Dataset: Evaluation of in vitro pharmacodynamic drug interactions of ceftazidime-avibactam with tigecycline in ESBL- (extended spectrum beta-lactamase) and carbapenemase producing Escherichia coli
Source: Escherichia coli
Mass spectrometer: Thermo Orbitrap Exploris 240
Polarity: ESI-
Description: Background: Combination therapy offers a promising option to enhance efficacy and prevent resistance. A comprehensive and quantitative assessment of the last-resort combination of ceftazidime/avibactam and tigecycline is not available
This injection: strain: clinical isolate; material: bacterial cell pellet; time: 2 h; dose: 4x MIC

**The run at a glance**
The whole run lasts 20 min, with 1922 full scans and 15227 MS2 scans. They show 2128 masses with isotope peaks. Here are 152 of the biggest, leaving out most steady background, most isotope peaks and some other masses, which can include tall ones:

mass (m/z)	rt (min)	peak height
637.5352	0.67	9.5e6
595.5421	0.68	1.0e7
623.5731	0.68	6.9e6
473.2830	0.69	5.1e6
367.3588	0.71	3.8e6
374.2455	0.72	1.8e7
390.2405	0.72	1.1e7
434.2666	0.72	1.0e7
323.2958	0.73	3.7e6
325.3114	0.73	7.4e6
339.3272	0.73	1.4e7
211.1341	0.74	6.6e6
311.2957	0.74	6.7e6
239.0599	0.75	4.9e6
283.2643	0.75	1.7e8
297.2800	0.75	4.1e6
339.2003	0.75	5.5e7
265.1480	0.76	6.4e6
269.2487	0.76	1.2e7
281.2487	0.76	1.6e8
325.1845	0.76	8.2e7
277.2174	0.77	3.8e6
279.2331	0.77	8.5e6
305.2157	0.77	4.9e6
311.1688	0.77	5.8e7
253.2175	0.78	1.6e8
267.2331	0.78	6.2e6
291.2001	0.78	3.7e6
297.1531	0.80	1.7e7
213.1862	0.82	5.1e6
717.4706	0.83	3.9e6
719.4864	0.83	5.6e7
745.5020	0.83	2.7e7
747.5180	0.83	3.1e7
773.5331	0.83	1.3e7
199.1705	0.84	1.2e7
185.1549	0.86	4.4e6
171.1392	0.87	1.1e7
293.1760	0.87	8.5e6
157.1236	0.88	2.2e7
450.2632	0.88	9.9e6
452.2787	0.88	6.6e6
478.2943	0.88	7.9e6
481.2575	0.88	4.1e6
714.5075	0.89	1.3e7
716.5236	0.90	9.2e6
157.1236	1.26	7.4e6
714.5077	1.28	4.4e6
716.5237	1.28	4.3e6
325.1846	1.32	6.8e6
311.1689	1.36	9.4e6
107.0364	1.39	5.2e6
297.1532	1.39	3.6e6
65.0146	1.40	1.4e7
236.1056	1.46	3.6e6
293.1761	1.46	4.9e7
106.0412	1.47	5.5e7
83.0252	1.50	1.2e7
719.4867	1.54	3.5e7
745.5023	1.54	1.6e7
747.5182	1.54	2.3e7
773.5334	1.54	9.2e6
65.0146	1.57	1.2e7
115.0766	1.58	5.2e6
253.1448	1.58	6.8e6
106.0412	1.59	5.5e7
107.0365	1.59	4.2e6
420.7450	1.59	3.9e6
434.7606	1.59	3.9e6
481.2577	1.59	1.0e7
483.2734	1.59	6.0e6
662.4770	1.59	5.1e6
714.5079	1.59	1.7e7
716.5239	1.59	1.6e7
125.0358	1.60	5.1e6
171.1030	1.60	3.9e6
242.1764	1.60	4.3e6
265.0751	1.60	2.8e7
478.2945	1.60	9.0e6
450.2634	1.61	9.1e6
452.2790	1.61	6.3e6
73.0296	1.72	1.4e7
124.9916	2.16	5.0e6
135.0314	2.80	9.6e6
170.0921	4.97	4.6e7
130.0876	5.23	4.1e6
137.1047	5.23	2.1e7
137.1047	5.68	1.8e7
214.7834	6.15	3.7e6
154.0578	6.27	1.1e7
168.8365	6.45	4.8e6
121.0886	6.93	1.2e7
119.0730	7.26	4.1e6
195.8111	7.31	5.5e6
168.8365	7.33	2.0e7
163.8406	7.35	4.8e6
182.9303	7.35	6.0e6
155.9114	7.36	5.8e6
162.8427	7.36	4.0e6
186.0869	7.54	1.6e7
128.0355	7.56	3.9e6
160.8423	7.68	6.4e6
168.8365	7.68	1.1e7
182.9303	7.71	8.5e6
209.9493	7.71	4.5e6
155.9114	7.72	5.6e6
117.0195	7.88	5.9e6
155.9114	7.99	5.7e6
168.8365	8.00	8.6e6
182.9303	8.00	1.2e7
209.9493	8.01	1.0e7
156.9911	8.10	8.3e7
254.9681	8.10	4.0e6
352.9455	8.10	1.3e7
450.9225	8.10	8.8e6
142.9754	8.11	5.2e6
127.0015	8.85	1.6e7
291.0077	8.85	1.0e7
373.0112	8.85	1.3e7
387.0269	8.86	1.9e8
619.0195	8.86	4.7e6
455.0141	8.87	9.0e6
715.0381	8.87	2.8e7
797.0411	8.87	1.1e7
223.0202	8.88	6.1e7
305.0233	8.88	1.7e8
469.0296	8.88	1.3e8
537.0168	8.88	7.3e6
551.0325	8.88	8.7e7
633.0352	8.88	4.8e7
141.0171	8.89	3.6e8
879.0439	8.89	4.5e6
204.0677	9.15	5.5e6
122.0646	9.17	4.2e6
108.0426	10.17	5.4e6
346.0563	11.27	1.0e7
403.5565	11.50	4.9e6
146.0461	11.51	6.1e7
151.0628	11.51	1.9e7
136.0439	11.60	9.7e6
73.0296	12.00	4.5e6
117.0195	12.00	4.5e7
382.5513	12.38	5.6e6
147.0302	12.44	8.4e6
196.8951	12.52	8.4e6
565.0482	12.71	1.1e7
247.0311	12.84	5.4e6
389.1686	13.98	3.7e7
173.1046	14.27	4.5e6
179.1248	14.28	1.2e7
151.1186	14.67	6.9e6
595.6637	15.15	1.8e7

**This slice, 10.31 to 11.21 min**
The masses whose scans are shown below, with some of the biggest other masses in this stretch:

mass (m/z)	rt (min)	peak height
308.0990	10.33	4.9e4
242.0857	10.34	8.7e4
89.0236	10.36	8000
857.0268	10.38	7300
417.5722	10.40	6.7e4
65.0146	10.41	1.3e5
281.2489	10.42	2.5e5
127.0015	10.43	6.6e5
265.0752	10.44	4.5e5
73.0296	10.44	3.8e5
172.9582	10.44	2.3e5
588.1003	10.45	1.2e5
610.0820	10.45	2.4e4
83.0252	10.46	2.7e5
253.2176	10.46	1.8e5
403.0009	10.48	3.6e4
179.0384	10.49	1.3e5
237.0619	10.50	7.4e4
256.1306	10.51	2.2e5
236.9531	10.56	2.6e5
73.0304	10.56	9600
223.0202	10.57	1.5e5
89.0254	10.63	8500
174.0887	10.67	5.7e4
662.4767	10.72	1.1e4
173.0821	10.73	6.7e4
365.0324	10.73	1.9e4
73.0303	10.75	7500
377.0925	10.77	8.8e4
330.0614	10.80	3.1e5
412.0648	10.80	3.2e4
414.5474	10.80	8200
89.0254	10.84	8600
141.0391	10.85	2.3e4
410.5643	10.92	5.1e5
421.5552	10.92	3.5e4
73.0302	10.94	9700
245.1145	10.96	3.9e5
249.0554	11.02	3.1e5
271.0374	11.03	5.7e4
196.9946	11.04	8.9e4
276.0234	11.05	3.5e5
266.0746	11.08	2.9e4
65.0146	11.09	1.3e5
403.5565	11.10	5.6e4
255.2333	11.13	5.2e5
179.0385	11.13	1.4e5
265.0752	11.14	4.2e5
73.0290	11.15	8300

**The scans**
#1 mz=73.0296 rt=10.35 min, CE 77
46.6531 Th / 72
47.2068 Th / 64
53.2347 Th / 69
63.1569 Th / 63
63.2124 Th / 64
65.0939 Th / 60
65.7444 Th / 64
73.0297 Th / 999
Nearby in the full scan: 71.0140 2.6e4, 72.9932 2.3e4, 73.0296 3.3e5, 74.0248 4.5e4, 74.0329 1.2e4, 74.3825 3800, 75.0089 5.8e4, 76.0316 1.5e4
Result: Composition C3H5O2-; not identified further. A better scan would help confirm this.

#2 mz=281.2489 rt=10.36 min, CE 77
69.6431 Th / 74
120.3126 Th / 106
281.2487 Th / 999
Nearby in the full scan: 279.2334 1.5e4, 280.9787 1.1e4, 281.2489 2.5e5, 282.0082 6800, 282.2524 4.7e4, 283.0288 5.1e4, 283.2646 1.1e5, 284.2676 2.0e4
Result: Composition C18H33O2-; not identified further. A better scan would help confirm this.

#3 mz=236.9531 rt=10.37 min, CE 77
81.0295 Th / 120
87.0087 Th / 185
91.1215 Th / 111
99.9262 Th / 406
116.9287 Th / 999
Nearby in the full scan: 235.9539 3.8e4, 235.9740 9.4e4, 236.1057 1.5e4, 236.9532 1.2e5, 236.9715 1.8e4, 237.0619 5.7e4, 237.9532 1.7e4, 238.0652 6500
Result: Likely inorganic or metal-containing ion. A better scan would help confirm this.

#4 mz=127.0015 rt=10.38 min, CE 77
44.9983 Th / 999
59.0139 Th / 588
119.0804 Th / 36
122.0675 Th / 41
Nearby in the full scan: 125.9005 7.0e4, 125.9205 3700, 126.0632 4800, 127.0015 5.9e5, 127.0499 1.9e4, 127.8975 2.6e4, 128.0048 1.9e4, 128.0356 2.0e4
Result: Likely salt cluster ion: C3H4O4Na-. A better scan would help confirm this.

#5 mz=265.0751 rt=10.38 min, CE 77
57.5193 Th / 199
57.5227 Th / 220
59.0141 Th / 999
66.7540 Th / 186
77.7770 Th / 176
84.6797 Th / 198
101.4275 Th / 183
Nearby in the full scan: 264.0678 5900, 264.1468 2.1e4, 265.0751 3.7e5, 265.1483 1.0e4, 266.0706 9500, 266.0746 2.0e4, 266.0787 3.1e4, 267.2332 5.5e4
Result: Ion formula probably C10H17O6S-. A better scan would help confirm this. Much of the strong signal is not assigned to this ion.

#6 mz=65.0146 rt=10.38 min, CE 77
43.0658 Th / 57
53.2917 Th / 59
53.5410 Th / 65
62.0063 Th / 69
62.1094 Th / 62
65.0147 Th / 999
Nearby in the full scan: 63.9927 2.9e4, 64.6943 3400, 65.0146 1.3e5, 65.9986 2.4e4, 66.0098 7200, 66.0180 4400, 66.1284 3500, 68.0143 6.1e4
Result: Ion formula probably C3HN2-. A better scan would help confirm this.

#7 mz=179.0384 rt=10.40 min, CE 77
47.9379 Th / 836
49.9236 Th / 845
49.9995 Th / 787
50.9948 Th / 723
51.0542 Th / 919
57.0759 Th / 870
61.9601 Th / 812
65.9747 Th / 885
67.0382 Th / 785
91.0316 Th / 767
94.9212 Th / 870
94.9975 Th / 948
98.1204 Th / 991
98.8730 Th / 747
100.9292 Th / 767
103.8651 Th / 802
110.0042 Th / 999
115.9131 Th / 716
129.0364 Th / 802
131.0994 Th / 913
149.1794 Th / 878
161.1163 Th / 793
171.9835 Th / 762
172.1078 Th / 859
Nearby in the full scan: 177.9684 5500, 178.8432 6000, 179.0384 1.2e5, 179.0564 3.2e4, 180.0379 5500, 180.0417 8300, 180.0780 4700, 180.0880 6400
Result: Ion formula probably C6H11O4S-. A better scan would help confirm this. Much of the strong signal is not assigned to this ion.

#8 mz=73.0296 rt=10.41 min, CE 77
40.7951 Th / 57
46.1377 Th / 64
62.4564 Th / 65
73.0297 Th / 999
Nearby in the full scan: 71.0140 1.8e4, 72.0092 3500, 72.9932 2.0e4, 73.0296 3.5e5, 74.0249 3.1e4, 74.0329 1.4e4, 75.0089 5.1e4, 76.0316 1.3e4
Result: Ion formula probably C3H5O2-. A better scan would help confirm this.

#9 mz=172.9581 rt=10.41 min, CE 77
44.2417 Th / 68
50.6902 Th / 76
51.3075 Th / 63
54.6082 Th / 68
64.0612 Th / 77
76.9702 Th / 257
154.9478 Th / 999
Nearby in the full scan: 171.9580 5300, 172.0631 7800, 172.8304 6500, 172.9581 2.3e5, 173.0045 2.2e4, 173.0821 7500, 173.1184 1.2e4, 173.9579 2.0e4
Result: Composition C2H5O5S2-; not identified further. A better scan would help confirm this.

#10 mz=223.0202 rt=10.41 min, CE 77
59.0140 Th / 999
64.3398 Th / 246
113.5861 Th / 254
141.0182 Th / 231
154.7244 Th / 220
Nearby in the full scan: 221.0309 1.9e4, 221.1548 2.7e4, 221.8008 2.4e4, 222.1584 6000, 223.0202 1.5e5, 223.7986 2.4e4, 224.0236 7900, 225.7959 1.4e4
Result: Likely salt cluster ion: C6H9O6Na2-.

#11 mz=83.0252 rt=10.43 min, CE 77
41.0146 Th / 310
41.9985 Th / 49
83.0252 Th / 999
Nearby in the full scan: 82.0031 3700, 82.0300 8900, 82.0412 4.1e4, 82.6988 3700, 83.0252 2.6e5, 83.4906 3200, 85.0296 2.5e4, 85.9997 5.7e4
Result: C3H3N2O-; most likely C3H4N2O as [M-H]-. No structure assigned.
Structure candidates for C3H4N2O [M-H]-, most likely first: N-cyanoacetamide, CC(=O)NC#N, p=0.35; none of these, p=0.65

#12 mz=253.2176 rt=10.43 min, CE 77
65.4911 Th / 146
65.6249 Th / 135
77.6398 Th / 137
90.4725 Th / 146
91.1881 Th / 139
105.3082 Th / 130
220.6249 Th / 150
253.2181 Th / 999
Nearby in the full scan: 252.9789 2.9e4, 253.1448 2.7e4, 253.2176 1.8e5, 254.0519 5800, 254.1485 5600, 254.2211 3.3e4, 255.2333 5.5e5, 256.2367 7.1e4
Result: Composition C16H29O2-; not identified further. A better scan would help confirm this.

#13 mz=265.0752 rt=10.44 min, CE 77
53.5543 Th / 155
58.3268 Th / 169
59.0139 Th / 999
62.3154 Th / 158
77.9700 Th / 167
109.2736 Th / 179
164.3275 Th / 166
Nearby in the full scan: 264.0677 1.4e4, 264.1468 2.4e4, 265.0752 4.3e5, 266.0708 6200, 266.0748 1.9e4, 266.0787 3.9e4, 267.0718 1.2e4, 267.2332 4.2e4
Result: Ion formula probably C10H17O6S-. A better scan would help confirm this.

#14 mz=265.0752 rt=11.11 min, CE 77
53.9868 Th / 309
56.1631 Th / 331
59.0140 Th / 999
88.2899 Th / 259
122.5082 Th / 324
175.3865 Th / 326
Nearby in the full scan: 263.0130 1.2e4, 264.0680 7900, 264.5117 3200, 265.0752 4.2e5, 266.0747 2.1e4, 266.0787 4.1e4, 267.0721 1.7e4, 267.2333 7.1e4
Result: Composition C10H17O6S-; not identified further. A better scan would help confirm this. Much of the strong signal is not assigned to this ion.

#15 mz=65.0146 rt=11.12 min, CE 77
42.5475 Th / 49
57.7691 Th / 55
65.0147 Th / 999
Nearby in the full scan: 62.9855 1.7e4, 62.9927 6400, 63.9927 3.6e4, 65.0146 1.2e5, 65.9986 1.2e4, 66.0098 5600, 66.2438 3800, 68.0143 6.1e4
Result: Composition C3HN2-; not identified further. A better scan would help confirm this.

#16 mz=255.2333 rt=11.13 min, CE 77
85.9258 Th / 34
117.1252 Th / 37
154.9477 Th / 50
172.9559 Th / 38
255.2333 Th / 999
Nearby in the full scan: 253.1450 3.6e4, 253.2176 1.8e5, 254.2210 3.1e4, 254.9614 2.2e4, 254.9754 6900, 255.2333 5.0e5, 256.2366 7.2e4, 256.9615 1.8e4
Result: Composition C16H31O2-; not identified further.

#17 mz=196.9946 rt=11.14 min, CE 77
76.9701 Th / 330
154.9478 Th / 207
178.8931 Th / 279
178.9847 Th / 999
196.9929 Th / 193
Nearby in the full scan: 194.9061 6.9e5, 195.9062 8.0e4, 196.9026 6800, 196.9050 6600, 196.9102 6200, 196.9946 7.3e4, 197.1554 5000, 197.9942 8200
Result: Likely inorganic or metal-containing ion.

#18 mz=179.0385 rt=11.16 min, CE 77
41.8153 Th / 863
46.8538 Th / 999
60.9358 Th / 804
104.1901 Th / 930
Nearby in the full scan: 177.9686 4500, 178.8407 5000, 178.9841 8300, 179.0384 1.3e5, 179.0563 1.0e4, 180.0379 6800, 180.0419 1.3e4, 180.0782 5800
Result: Ion formula probably C6H11O4S-. This ion alone may not settle the call. Much of the strong signal is not assigned to this ion.

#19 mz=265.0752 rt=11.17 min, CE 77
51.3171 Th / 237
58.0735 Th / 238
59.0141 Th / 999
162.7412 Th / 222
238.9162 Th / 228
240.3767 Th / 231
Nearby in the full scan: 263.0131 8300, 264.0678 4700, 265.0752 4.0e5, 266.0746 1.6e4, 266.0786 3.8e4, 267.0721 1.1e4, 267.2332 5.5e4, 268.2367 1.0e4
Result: Ion formula probably C10H17O6S-. Much of the strong signal is not assigned to this ion.

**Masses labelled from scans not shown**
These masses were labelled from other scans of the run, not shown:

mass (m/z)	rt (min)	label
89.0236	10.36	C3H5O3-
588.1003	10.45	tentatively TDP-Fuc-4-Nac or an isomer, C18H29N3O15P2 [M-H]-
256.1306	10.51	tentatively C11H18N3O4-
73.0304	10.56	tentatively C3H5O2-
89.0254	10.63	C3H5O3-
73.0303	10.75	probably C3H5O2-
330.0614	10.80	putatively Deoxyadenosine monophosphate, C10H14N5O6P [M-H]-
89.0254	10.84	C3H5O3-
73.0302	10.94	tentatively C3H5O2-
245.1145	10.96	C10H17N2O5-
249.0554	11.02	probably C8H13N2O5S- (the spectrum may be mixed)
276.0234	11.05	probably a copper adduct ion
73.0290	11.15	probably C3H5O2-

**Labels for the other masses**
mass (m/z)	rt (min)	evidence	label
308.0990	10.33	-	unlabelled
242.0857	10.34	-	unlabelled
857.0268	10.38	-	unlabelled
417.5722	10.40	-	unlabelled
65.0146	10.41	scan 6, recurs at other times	tentatively C3HN2- (perhaps background, or a peak's tail)
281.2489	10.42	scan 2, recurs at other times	probably C18H33O2- (perhaps background, or a peak's tail)
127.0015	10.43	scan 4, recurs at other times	probably a salt cluster ion (perhaps background, or a peak's tail)
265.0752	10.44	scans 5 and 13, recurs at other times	tentatively C10H17O6S- (the spectrum may be mixed) (perhaps background, or a peak's tail)
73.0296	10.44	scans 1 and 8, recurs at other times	probably C3H5O2- (perhaps background, or a peak's tail)
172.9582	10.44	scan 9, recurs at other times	probably C2H5O5S2- (perhaps background, or a peak's tail)
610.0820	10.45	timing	probably [M+Na-2H]- of the molecule that gives 588.1003 (tentatively TDP-Fuc-4-Nac or an isomer)
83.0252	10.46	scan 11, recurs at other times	probably C3H4N2O [M-H]- (perhaps background, or a peak's tail)
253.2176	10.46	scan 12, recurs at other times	probably C16H29O2- (perhaps background, or a peak's tail)
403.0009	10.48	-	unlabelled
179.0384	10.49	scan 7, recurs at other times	tentatively C6H11O4S- (the spectrum may be mixed) (perhaps background, or a peak's tail)
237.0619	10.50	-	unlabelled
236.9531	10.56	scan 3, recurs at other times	probably an inorganic or metal-containing ion (perhaps background, or a peak's tail)
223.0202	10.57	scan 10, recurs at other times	probably a salt cluster ion (perhaps background, or a peak's tail)
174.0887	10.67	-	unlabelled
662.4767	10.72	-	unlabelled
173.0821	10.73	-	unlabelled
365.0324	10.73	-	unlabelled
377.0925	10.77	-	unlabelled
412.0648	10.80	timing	probably [M-H+CH3COONa]- of the molecule that gives 330.0614 (putatively Deoxyadenosine monophosphate)
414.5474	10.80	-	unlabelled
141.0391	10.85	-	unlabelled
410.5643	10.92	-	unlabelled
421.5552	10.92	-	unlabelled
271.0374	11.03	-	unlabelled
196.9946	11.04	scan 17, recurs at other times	probably an inorganic or metal-containing ion (perhaps background, or a peak's tail)
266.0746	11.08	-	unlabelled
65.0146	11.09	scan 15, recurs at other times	probably C3HN2- (perhaps background, or a peak's tail)
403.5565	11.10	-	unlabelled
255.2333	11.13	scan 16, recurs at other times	probably C16H31O2- (perhaps background, or a peak's tail)
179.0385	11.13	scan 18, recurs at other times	tentatively C6H11O4S- (the spectrum may be mixed) (perhaps background, or a peak's tail)
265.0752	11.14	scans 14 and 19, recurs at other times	probably C10H17O6S- (the spectrum may be mixed) (perhaps background, or a peak's tail)

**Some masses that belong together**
- At 10.45 min, 2 masses probably come from one molecule, tentatively TDP-Fuc-4-Nac or an isomer (C18H29N3O15P2): 588.1003 [M-H]- and 610.0820 [M+Na-2H]-.
- At 10.80 min, 2 masses probably come from one molecule, putatively Deoxyadenosine monophosphate (C10H14N5O6P): 330.0614 [M-H]- and 412.0648 [M-H+CH3COONa]-.